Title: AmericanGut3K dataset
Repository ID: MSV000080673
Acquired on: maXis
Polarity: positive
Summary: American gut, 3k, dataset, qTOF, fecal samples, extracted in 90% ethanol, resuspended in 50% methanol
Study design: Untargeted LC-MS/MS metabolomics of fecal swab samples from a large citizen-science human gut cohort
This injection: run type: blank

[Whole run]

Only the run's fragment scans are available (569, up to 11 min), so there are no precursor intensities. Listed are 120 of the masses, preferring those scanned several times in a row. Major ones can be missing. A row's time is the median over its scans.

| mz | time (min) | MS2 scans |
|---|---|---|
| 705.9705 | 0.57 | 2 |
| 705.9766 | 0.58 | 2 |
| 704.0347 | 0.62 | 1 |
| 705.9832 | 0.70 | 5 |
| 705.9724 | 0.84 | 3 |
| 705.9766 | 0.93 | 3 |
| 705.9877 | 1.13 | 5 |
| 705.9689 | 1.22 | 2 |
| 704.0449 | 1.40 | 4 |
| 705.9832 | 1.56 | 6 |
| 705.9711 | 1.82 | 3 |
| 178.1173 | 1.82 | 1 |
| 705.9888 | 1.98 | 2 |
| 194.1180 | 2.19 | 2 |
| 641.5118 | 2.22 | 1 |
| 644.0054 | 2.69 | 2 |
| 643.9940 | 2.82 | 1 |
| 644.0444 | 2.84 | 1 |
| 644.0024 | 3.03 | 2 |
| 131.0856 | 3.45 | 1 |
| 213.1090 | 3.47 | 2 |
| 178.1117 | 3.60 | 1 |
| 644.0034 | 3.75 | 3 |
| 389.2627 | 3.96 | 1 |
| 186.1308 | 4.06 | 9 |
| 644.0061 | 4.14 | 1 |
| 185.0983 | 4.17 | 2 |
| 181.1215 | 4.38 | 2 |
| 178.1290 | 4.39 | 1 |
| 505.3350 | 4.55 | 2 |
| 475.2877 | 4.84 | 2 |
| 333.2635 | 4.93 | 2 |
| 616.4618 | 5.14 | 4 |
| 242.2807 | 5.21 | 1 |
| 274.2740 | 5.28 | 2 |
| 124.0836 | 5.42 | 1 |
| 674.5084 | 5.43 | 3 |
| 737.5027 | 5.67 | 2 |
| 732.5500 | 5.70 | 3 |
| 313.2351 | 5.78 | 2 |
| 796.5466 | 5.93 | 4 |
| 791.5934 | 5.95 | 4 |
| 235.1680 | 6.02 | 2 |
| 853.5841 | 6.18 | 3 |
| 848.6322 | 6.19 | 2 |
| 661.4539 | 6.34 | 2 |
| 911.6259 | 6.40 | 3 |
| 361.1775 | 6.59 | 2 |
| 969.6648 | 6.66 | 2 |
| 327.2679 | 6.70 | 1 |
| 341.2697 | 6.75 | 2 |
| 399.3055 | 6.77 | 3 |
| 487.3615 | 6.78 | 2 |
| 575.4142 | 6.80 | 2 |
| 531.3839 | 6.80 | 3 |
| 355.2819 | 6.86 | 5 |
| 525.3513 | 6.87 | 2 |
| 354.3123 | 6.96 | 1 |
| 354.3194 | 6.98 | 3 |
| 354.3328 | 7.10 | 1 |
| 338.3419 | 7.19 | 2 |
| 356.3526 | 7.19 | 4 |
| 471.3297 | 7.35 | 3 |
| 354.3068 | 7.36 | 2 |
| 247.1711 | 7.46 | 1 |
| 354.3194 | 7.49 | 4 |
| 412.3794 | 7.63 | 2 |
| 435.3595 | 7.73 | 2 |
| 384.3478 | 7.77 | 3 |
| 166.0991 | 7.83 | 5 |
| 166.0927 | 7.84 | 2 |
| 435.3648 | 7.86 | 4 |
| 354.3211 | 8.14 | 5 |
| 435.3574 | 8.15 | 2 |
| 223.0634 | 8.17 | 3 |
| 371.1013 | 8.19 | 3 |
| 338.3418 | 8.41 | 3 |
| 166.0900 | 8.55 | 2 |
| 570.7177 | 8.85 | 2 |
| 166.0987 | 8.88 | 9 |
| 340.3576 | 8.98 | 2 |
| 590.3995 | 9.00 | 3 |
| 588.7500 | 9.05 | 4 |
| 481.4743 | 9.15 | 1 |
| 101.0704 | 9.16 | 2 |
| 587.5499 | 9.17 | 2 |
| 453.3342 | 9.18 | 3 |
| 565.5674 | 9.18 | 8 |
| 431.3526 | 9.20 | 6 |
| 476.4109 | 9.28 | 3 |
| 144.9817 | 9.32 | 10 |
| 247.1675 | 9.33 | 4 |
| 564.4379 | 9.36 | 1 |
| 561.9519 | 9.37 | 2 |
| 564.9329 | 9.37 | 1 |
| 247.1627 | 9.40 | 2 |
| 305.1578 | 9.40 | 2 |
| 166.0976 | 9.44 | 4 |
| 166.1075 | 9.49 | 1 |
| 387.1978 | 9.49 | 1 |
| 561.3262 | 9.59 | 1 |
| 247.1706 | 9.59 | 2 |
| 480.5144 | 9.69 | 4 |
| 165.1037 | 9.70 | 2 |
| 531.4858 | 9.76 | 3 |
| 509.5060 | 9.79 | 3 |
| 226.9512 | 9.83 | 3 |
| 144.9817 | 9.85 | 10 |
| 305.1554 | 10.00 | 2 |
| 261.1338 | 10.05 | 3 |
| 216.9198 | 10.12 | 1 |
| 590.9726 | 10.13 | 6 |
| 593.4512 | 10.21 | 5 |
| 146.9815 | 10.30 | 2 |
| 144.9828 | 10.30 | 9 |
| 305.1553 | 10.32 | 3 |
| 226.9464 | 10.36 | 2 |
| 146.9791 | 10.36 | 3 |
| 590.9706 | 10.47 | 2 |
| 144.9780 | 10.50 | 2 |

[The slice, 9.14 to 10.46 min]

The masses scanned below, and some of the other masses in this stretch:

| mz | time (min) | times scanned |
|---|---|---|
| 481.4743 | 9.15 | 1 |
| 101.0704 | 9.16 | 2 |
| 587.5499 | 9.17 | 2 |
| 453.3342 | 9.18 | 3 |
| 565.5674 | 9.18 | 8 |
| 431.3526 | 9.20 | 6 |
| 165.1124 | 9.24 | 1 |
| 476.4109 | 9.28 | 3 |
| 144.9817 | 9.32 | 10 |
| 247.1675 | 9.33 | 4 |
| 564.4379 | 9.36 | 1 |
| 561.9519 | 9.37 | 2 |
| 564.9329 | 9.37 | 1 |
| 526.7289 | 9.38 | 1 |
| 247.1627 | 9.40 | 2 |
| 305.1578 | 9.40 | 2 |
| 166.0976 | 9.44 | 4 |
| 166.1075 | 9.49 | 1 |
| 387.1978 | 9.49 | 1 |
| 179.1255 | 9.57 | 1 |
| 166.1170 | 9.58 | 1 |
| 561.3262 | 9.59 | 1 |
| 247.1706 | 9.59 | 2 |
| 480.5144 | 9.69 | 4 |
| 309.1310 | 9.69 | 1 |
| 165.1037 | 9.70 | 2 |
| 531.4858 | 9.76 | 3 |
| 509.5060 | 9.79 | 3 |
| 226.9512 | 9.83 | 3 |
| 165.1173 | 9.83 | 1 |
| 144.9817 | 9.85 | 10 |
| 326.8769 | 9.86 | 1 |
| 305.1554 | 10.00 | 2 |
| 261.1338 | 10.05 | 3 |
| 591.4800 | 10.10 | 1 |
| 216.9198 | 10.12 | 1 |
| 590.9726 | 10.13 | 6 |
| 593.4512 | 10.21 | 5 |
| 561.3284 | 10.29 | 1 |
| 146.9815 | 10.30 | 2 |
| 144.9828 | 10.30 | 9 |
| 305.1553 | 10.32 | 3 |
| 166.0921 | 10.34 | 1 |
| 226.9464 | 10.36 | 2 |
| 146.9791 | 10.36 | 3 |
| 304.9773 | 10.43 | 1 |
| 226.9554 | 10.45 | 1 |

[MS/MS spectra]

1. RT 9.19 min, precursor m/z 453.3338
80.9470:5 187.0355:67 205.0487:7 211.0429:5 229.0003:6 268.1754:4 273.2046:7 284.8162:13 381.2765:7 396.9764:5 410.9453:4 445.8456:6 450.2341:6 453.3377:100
Tentative composition C30H45O3+. A better scan would help confirm this.

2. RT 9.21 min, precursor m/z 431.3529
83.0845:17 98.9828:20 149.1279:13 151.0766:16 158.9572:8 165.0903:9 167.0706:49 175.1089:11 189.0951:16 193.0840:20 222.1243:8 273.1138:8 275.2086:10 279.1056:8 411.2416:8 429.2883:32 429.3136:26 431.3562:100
Fragments with one fitting formula: 149.1279 C6H17N2O2+, 83.0845 C6H11+. Formula: undetermined. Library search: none.

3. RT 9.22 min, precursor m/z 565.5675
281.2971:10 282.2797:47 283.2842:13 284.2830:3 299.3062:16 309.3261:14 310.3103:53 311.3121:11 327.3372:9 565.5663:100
Likely N-[2-(hexadecanoylamino)ethyl]octadecanamide, CCCCCCCCCCCCCCCCCC(=O)NCCNC(=O)CCCCCCCCCCCCCCC or a close isomer (C36H72N2O2, [M+H]+).
Assigned peaks:
- 565.5663: C36H73N2O2+ precursor
- 327.3372: C20H43N2O+
- 310.3103: C20H40NO+
- 309.3261: C20H41N2+
- 299.3062: C18H39N2O+
- 282.2797: C18H36NO+

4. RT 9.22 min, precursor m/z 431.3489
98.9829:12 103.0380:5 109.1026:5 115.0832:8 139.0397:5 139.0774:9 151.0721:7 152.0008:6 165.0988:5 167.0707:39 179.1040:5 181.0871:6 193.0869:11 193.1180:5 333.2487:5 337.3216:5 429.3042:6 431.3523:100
Ion formula C28H47O3+; adduct and structure open. A better scan would help confirm this.

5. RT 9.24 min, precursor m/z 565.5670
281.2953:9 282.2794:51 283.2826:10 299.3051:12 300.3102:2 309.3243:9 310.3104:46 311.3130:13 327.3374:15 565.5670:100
Likely N-[2-(hexadecanoylamino)ethyl]octadecanamide, CCCCCCCCCCCCCCCCCC(=O)NCCNC(=O)CCCCCCCCCCCCCCC or a close isomer (C36H72N2O2, [M+H]+). Likely class: Fatty Acyls.
Assigned peaks:
- 565.5670: C36H73N2O2+ precursor
- 327.3374: C20H43N2O+
- 310.3104: C20H40NO+
- 309.3243: C20H41N2+
- 299.3051: C18H39N2O+
- 282.2794: C18H36NO+
- 281.2953: C18H37N2+

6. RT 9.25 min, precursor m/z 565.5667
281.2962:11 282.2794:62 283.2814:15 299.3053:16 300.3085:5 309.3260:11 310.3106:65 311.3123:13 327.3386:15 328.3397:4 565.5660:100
Likely N-[2-(hexadecanoylamino)ethyl]octadecanamide, CCCCCCCCCCCCCCCCCC(=O)NCCNC(=O)CCCCCCCCCCCCCCC or a close isomer (C36H72N2O2, [M+H]+). Likely class: Fatty Acyls.
Assigned peaks:
- 565.5660: C36H73N2O2+ precursor
- 310.3106: C20H40NO+
- 309.3260: C20H41N2+
- 299.3053: C18H39N2O+
- 282.2794: C18H36NO+
- 281.2962: C18H37N2+

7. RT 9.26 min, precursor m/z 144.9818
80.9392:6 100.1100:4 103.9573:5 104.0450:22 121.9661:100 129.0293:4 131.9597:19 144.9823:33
Likely inorganic or metal-containing ion.

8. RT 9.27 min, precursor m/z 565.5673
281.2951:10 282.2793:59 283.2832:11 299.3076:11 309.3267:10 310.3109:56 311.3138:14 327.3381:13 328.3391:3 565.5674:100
Likely N-[2-(hexadecanoylamino)ethyl]octadecanamide, CCCCCCCCCCCCCCCCCC(=O)NCCNC(=O)CCCCCCCCCCCCCCC or a close isomer (C36H72N2O2, [M+H]+).
Assigned peaks:
- 565.5674: C36H73N2O2+ precursor
- 327.3381: C20H43N2O+
- 310.3109: C20H40NO+
- 309.3267: C20H41N2+
- 282.2793: C18H36NO+
- 281.2951: C18H37N2+

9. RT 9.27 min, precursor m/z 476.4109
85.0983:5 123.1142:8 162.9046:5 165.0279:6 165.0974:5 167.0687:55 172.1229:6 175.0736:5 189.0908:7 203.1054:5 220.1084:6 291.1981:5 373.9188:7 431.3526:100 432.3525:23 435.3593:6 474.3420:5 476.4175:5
Tentative composition C30H54NO3+. A better scan would help confirm this.
Assigned peaks:
- 431.3526: C28H47O3+ (C2H7N lost)
- 203.1054: C13H15O2+
- 189.0908: C12H13O2+

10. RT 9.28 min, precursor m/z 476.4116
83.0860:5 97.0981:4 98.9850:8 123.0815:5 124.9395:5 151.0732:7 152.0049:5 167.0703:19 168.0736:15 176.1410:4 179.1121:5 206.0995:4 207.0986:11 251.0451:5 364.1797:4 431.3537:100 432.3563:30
Tentative composition C30H54NO3+. A better scan would help confirm this.
Assigned peaks:
- 431.3537: C28H47O3+ (C2H7N lost)
- 167.0703: C9H11O3+
- 83.0860: C6H11+

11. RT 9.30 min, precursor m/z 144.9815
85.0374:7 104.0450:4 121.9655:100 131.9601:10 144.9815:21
Tentative composition C2H7ClO3P+. A better scan would help confirm this. Much of the strong signal is not assigned to this ion.

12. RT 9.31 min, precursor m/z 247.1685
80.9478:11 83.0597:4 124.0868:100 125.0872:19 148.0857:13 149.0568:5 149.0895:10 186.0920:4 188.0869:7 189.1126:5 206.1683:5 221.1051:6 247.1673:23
Tentative composition C16H23O2+. A better scan would help confirm this.

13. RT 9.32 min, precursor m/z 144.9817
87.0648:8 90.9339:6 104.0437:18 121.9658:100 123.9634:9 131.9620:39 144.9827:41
Likely inorganic or metal-containing ion.

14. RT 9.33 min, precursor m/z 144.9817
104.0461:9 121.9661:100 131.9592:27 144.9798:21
Likely inorganic or metal-containing ion.

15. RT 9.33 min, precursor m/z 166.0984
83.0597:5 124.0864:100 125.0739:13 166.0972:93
C8H12N3O+; most likely C8H11N3O as [M+H]+. No structure assigned.
Assigned peaks:
- 166.0972: C8H12N3O+ precursor
- 124.0864: C6H10N3+ (C2H2O lost)
- 83.0597: C4H7N2+ (C4H5NO lost)

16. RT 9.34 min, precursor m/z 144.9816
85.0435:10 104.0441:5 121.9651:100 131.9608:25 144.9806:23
Tentative composition C2H7ClO3P+. A better scan would help confirm this. Much of the strong signal is not assigned to this ion.

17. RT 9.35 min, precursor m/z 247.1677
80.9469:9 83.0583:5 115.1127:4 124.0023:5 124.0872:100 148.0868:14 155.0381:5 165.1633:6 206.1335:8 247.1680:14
Tentative composition C12H19N6+. A better scan would help confirm this.
Assigned peaks:
- 247.1680: C12H19N6+ precursor
- 148.0868: C8H10N3+ (C4H9N3 lost)
- 124.0872: C6H10N3+ (C6H9N3 lost)

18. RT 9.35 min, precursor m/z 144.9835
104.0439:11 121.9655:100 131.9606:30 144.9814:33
Tentative composition C5H2N2NaS+. A better scan would help confirm this. Much of the strong signal is not assigned to this ion.

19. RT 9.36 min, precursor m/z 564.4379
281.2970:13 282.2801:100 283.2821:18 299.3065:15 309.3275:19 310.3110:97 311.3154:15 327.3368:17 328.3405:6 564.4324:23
Formula candidates: C32H58N3O5+, score 0.10. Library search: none.

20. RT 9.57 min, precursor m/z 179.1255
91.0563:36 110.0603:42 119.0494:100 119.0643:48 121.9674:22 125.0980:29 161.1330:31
Tentative composition C11H16NO+. The selected precursor is its M+1 isotope peak.

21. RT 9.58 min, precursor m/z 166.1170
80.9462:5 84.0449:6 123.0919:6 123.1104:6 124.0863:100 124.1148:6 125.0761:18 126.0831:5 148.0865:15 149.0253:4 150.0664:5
Tentative composition C8H13N4+. The selected precursor is its M+1 isotope peak.

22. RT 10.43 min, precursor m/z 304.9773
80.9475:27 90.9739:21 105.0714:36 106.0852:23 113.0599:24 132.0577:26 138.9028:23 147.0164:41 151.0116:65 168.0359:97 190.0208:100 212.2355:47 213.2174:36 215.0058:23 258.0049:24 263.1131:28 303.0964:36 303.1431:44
Formula: undetermined. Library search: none.

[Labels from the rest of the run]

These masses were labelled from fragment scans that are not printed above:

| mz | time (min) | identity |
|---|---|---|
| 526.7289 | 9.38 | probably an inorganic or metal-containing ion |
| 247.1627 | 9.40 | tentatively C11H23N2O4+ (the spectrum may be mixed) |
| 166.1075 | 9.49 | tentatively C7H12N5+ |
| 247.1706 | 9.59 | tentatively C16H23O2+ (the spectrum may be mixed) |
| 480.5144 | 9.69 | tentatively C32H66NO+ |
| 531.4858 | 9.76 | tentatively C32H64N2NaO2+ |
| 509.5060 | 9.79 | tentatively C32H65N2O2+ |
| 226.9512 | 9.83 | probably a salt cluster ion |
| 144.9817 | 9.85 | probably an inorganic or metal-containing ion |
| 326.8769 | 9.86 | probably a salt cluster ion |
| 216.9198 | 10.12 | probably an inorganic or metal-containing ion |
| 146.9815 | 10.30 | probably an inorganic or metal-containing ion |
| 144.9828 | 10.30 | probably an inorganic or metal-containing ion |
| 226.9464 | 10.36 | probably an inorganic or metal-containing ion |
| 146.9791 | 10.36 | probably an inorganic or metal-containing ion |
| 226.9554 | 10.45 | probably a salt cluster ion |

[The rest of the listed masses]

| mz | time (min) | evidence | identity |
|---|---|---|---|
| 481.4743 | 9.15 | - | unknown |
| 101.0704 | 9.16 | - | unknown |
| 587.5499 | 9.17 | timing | probably [M+Na]+ of the molecule that gives 565.5674 (likely N-[2-(hexadecanoylamino)ethyl]octadecanamide or an isomer), usually a lab contaminant |
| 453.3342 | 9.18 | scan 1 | tentatively C30H45O3+ |
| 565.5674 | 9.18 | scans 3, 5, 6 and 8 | likely N-[2-(hexadecanoylamino)ethyl]octadecanamide or an isomer, C36H72N2O2 [M+H]+, usually a lab contaminant |
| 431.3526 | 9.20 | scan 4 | probably C28H47O3+ |
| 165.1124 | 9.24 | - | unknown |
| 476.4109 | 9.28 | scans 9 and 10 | tentatively C30H54NO3+ |
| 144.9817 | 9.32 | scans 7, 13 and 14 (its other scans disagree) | probably an inorganic or metal-containing ion |
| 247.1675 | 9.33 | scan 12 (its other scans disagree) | tentatively C16H23O2+ |
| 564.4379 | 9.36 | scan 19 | unknown |
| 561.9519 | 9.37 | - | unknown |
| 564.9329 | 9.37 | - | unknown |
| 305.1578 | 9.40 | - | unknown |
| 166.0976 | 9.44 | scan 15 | probably C8H11N3O [M+H]+ |
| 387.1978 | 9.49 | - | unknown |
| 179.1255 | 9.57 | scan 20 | perhaps an isotope peak of C11H16NO+ |
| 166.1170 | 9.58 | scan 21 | perhaps an isotope peak of C8H13N4+ |
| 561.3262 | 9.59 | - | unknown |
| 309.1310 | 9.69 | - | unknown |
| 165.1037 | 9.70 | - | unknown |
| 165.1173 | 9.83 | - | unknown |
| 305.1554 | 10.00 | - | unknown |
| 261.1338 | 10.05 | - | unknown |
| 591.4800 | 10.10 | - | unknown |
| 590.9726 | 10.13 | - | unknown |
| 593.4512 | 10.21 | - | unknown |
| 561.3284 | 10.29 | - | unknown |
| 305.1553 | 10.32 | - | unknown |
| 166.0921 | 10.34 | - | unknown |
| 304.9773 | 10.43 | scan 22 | unknown |

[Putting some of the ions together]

- At 9.18 min, 2 masses probably come from one molecule, likely N-[2-(hexadecanoylamino)ethyl]octadecanamide or an isomer (C36H72N2O2), usually a lab contaminant: 565.5674 [M+H]+ and 587.5499 [M+Na]+.